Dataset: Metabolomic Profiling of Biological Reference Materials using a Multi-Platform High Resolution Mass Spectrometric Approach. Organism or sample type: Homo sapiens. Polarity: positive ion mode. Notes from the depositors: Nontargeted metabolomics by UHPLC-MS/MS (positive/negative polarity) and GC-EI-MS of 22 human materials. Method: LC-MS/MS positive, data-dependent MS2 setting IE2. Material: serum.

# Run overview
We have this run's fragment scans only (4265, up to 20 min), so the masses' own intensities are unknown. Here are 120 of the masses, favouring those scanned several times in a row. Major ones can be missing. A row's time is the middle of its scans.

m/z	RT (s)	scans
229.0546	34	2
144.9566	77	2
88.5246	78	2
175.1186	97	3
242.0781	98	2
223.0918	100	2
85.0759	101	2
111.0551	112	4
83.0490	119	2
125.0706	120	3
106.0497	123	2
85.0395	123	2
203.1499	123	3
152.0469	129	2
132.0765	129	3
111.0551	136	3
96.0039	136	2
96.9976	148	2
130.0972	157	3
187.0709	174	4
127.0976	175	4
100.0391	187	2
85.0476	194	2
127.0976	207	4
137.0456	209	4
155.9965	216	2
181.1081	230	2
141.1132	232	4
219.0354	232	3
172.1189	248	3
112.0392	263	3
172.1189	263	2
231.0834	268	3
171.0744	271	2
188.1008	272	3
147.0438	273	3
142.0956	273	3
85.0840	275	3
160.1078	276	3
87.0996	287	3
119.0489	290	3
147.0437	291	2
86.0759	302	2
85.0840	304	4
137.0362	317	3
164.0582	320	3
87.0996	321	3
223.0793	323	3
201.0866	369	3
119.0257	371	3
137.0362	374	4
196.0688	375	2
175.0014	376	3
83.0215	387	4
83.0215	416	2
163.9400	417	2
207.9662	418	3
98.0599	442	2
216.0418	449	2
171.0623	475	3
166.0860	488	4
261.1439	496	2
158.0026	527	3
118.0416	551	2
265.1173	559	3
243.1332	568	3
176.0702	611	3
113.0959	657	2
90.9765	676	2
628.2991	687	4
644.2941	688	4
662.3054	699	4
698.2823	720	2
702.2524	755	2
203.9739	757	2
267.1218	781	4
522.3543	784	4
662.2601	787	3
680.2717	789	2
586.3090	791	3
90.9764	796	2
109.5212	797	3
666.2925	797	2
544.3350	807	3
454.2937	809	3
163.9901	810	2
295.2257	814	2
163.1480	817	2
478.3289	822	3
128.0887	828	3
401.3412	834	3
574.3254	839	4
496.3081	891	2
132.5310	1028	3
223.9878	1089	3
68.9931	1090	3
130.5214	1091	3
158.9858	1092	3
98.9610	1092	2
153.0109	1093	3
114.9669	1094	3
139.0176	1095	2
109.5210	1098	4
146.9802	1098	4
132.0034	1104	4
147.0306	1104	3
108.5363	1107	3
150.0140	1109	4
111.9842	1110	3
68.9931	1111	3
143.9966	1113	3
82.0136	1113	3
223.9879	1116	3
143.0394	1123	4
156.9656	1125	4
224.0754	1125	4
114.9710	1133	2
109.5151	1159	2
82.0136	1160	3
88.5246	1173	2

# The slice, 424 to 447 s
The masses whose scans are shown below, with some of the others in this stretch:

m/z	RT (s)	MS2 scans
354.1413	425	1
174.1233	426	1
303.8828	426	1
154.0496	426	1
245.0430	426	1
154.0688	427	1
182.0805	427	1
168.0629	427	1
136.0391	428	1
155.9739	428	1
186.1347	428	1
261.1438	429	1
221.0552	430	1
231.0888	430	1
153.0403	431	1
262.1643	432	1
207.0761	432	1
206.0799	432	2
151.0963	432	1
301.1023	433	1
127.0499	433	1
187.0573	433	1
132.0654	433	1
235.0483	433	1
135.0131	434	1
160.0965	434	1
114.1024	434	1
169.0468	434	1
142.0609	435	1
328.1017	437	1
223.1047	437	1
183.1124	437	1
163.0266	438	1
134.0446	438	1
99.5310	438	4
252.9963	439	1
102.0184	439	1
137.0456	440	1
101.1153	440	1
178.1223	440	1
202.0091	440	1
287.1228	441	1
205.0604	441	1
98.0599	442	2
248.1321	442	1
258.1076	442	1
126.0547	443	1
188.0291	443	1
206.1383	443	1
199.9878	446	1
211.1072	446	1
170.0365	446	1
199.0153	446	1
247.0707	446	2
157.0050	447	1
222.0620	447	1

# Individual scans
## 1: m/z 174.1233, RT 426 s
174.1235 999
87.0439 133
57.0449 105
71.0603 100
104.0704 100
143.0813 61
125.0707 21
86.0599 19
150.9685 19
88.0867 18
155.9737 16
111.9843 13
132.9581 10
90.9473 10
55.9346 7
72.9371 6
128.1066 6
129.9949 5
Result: C7H16N3O2+; most likely C7H15N3O2 as [M+H]+. No structure assigned. (p = 0.99). Class: Carboxylic acids and derivatives.
Structure candidates for C7H15N3O2 [M+H]+, most likely first: CN=C(NC)NCCCC(=O)O (in silico), p=0.21; none of these, p=0.79
Annotated peaks: 57.0449 C2H5N2+; 71.0603 C3H7N2+; 86.0599 C4H8NO+; 87.0439 C4H7O2+; 88.0867 C3H10N3+; 104.0704 C4H10NO2+; 125.0707 C6H9N2O+; 143.0813 C6H11N2O2+; 174.1235 C7H16N3O2+ (precursor)

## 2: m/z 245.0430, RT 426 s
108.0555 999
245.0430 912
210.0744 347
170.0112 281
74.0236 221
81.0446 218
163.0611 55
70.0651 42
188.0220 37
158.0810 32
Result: Losses from the precursor: C2H5NO2 to 170.0112. Ranked ion formulas (unconfirmed): C8H10ClN4O3+ 0.51. If right, neutral C8H9ClN4O3, [M+H]+. Under C8H10ClN4O3+: assigned product ions: 170.0112 C6H5ClN3O+, 163.0611 C7H7N4O+, 108.0555 C5H6N3+, 81.0446 C4H5N2+, 74.0236 C2H4NO2+, 70.0651 C4H8N+.

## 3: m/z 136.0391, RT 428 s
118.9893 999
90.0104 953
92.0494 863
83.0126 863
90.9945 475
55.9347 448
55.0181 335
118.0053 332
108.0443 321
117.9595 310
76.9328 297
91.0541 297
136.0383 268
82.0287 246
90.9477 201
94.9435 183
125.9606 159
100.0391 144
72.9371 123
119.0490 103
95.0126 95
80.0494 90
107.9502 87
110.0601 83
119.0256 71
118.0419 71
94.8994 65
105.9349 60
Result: Ion formula C7H6NO2+; adduct and structure open. (p = 0.99).
Structure candidates for C7H5NO2 [M+H]+, most likely first: 1H-pyrano[3,2-b]pyrrol-5-one, O=c1ccc2[nH]ccc2o1, p=0.13; 2H-pyrano[3,4-c]pyrrol-4-one, O=c1occc2c[nH]cc12, p=0.07; O=c1ccc2c[nH]cc2o1 (in silico), p=0.06; 1H-pyrano[4,3-b]pyrrol-4-one, O=c1occc2[nH]ccc12, p=0.05; none of these, p=0.69
Annotated peaks: 55.0181 C3H3O+; 80.0494 C5H6N+; 82.0287 C4H4NO+; 83.0126 C4H3O2+; 92.0494 C6H6N+; 95.0126 C5H3O2+; 108.0443 C6H6NO+; 136.0383 C7H6NO2+ (precursor)

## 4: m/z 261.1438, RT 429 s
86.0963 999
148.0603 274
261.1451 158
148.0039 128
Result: Formula C11H20N2O5, ion [M+H]+. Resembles Leu-Glu (CC(C)CC(N)C(=O)NC(CCC(=O)O)C(=O)O) but not peak for peak; possibly an isomer. Alternative with the same formula: Isoleucylglutamate (CCC(C)C(N)C(=O)NC(CCC(=O)O)C(=O)O). Compound class: Carboxylic acids and derivatives.
Annotated peaks: 86.0963 C5H12N+; 148.0603 C5H10NO4+; 261.1451 C11H21N2O5+ (precursor)

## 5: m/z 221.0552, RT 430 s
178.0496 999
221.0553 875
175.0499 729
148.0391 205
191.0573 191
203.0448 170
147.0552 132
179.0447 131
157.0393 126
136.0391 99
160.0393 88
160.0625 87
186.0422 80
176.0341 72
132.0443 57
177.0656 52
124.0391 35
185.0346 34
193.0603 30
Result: C10H9N2O4+; most likely C10H8N2O4 as [M+H]+. No structure assigned. (p = 0.99).
Structure candidates for C10H8N2O4 [M+H]+, most likely first: ON=Cc1ccc(-c2ccc(C=NO)o2)o1, p=0.08; N,8-dihydroxy-4-oxo-1H-quinoline-2-carboxamide, O=C(NO)c1cc(=O)c2cccc(O)c2[nH]1, p=0.03; none of these, p=0.89
Annotated peaks: 132.0443 C8H6NO+; 136.0391 C7H6NO2+; 147.0552 C8H7N2O+; 148.0391 C8H6NO2+; 157.0393 C9H5N2O+; 160.0393 C9H6NO2+; 175.0499 C9H7N2O2+; 176.0341 C9H6NO3+; 177.0656 C9H9N2O2+; 178.0496 C9H8NO3+; 179.0447 C8H7N2O3+; 203.0448 C10H7N2O3+; 221.0553 C10H9N2O4+ (precursor)

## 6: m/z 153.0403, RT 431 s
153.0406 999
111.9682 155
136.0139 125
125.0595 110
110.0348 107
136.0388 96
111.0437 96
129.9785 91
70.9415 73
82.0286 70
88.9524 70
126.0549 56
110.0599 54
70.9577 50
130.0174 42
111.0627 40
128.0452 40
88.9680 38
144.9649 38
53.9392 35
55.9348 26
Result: C5H5N4O2+; most likely C5H4N4O2 as [M+H]+. No structure assigned.

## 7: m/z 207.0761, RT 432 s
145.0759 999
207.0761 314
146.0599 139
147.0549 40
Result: C10H11N2O3+; most likely C10H10N2O3 as [M+H]+. No structure assigned. (p = 0.88).
Annotated peaks: 145.0759 C9H9N2+; 146.0599 C9H8NO+; 147.0549 C8H7N2O+; 207.0761 C10H11N2O3+ (precursor)

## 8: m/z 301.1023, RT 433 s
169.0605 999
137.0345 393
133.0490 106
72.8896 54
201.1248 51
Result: Ion formula C12H17N2O7+; adduct and structure open. (p = 0.99).
Annotated peaks: 133.0490 C5H9O4+; 137.0345 C6H5N2O2+; 169.0605 C7H9N2O3+

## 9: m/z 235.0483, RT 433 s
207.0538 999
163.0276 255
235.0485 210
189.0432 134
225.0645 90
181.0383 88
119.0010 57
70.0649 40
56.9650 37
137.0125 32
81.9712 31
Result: Reads as metal adduct ion. (p = 0.86)

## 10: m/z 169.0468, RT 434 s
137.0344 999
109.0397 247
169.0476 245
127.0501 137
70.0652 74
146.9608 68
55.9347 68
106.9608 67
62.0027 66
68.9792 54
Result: Ion formula probably C6H10NaO4+. Another ion of the same compound would help confirm this. Much of the strong signal is not assigned to this ion.

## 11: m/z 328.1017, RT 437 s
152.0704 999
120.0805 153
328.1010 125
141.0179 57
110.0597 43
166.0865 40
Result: Ion formula C14H18NO8+; adduct and structure open. (p = 1.00). Class: Organooxygen compounds.
Annotated peaks: 110.0597 C6H8NO+; 120.0805 C8H10N+; 141.0179 C6H5O4+; 152.0704 C8H10NO2+; 166.0865 C9H12NO2+; 328.1010 C14H18NO8+ (precursor)

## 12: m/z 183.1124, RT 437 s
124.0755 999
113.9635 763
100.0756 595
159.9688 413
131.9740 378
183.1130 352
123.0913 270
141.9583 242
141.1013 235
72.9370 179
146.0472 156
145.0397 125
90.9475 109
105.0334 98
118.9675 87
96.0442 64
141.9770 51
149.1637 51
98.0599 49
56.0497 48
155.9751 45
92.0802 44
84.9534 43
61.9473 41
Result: Ion formula C9H15N2O2+; adduct and structure open.

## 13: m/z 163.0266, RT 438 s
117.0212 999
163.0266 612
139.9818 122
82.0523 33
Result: Losses from the precursor: CH2O2 to 117.0212. Ranked ion formulas (unconfirmed): C5H8ClN2O2+ 0.42.

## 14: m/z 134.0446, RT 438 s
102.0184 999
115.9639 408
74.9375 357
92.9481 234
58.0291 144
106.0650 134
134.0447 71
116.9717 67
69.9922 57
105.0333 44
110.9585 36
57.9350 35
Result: C4H8NO4+; most likely C4H7NO4 as [M+H]+. No structure assigned. (p = 0.94). Class: Carboxylic acids and derivatives.
Structure candidates for C4H7NO4 [M+H]+, most likely first: methyl N-methoxycarbonylcarbamate, COC(=O)NC(=O)OC, p=0.48; none of these, p=0.52
Annotated peaks: 58.0291 C2H4NO+; 69.9922 C2NO2+; 102.0184 C3H4NO3+; 134.0447 C4H8NO4+ (precursor)

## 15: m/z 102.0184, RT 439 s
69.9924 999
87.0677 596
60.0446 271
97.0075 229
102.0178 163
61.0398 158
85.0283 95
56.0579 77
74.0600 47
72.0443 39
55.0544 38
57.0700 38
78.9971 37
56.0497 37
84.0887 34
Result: Ion formula probably C3H4NO3+. May be an in-source fragment.

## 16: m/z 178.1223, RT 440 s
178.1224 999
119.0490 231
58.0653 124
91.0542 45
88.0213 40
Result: Ion formula C11H16NO+; adduct and structure open. (p = 1.00). Class: Benzene and substituted derivatives.
Structure candidates for C11H16NO [M]+, most likely first: (3-formylphenyl)methyl-trimethylazanium, C[N+](C)(C)Cc1cccc(C=O)c1, p=0.34; (2-formylphenyl)methyl-trimethylazanium, C[N+](C)(C)Cc1ccccc1C=O, p=0.27; trimethyl(phenacyl)azanium, C[N+](C)(C)CC(=O)c1ccccc1, p=0.16; (4-formylphenyl)methyl-trimethylazanium, C[N+](C)(C)Cc1ccc(C=O)cc1, p=0.04; none of these, p=0.19
Annotated peaks: 58.0653 C3H8N+; 91.0542 C7H7+; 119.0490 C8H7O+; 178.1224 C11H16NO+ (precursor)

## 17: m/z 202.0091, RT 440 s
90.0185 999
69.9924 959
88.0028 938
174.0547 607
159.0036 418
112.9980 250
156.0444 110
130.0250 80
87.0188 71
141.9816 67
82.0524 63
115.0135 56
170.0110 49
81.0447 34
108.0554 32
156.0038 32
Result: Ion formula C5H4N3O6+; adduct and structure open. (p = 0.99).
Annotated peaks: 69.9924 C2NO2+; 87.0188 C2H3N2O2+; 88.0028 C2H2NO3+; 90.0185 C2H4NO3+; 112.9980 C3HN2O3+; 115.0135 C3H3N2O3+; 130.0250 C3H4N3O3+; 159.0036 C4H3N2O5+

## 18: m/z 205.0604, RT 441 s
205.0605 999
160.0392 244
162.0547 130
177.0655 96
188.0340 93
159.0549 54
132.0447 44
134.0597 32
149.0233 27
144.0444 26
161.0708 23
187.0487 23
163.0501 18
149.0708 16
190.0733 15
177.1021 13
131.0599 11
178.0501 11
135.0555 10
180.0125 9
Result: C10H9N2O3+; most likely C10H8N2O3 as [M+H]+. No structure assigned. (p = 0.72).
Annotated peaks: 131.0599 C8H7N2+; 132.0447 C8H6NO+; 134.0597 C8H8NO+; 135.0555 C7H7N2O+; 144.0444 C9H6NO+; 149.0233 C8H5O3+; 149.0708 C8H9N2O+; 159.0549 C9H7N2O+; 160.0392 C9H6NO2+; 161.0708 C9H9N2O+; 162.0547 C9H8NO2+; 163.0501 C8H7N2O2+; 177.0655 C9H9N2O2+; 178.0501 C9H8NO3+; 188.0340 C10H6NO3+; 205.0605 C10H9N2O3+ (precursor)

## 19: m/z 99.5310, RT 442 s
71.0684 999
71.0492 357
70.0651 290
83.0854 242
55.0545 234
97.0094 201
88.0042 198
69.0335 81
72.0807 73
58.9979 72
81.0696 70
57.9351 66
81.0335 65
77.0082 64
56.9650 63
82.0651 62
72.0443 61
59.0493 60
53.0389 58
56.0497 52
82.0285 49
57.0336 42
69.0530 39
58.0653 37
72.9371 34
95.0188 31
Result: No annotation.

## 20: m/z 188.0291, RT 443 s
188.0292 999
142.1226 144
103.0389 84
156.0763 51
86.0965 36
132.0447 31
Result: No confident match or formula.

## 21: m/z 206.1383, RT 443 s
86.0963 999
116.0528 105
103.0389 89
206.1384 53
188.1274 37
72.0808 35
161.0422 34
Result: C9H20NO4+; most likely C9H19NO4 as [M+H]+. No structure assigned. (p = 0.96). Class: Carboxylic acids and derivatives.
Structure candidates for C9H19NO4 [M+H]+, most likely first: 2,3-dihydroxypropyl (2S)-2-amino-4-methylpentanoate, CC(C)CC(N)C(=O)OCC(O)CO (in silico), p=0.07; CCC(C)C(N)C(=O)OCC(O)CO (in silico), p=0.06; none of these, p=0.87
Annotated peaks: 86.0963 C5H12N+; 103.0389 C4H7O3+; 206.1384 C9H20NO4+ (precursor)

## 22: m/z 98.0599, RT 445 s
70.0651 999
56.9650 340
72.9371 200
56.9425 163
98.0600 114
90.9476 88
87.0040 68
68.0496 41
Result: [M+H-H2O]+ of C5H9NO2; a weak lead is Proline, O=C(O)C1CCCN1 or something close to it. (p = 0.66). Class: Carboxylic acids and derivatives.
Structure candidates for C5H9NO2 [M+H-H2O]+, most likely first: Proline, O=C(O)C1CCCN1, p=0.43; none of these, p=0.57
Annotated peaks: 68.0496 C4H6N+; 70.0651 C4H8N+; 98.0600 C5H8NO+ (precursor)

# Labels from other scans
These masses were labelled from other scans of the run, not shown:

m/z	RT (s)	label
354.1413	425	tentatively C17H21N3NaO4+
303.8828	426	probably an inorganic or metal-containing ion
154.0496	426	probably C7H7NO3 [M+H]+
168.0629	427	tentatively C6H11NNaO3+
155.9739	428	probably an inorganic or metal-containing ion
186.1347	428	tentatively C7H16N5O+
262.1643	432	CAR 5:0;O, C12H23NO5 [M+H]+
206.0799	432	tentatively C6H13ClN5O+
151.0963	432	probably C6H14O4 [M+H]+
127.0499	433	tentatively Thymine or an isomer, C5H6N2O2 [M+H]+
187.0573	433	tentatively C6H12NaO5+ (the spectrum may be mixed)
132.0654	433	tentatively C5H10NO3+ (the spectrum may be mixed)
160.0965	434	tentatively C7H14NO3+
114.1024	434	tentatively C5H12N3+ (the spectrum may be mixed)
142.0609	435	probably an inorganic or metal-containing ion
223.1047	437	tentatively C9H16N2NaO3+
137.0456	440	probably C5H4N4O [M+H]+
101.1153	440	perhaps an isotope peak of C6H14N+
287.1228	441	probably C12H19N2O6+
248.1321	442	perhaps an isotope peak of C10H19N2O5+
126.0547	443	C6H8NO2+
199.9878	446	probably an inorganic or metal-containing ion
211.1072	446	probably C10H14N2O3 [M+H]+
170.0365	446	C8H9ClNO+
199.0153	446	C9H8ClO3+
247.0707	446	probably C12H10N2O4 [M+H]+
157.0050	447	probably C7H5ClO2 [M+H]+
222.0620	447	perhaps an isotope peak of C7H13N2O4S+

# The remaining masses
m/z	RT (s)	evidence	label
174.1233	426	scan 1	probably C7H15N3O2 [M+H]+
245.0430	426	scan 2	unknown
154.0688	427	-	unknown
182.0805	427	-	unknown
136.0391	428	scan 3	C7H6NO2+
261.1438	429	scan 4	tentatively Leu-Glu or an isomer, C11H20N2O5 [M+H]+
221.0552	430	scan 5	probably C10H8N2O4 [M+H]+
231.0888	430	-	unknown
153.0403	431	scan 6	probably C5H4N4O2 [M+H]+
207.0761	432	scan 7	probably C10H10N2O3 [M+H]+
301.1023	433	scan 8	C12H17N2O7+
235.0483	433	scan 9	probably a metal adduct ion
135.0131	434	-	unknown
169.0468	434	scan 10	tentatively C6H10NaO4+ (the spectrum may be mixed)
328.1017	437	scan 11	C14H18NO8+
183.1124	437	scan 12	probably C9H15N2O2+
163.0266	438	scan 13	unknown
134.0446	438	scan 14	probably C4H7NO4 [M+H]+
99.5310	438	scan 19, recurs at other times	unknown (perhaps background, or a peak's tail)
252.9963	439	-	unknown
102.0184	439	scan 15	tentatively C3H4NO3+
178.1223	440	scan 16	C11H16NO+
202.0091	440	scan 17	C5H4N3O6+
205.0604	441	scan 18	probably C10H8N2O3 [M+H]+
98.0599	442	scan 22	tentatively Proline or an isomer, C5H9NO2 [M+H-H2O]+
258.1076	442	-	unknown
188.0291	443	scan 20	unknown
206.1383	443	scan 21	probably C9H19NO4 [M+H]+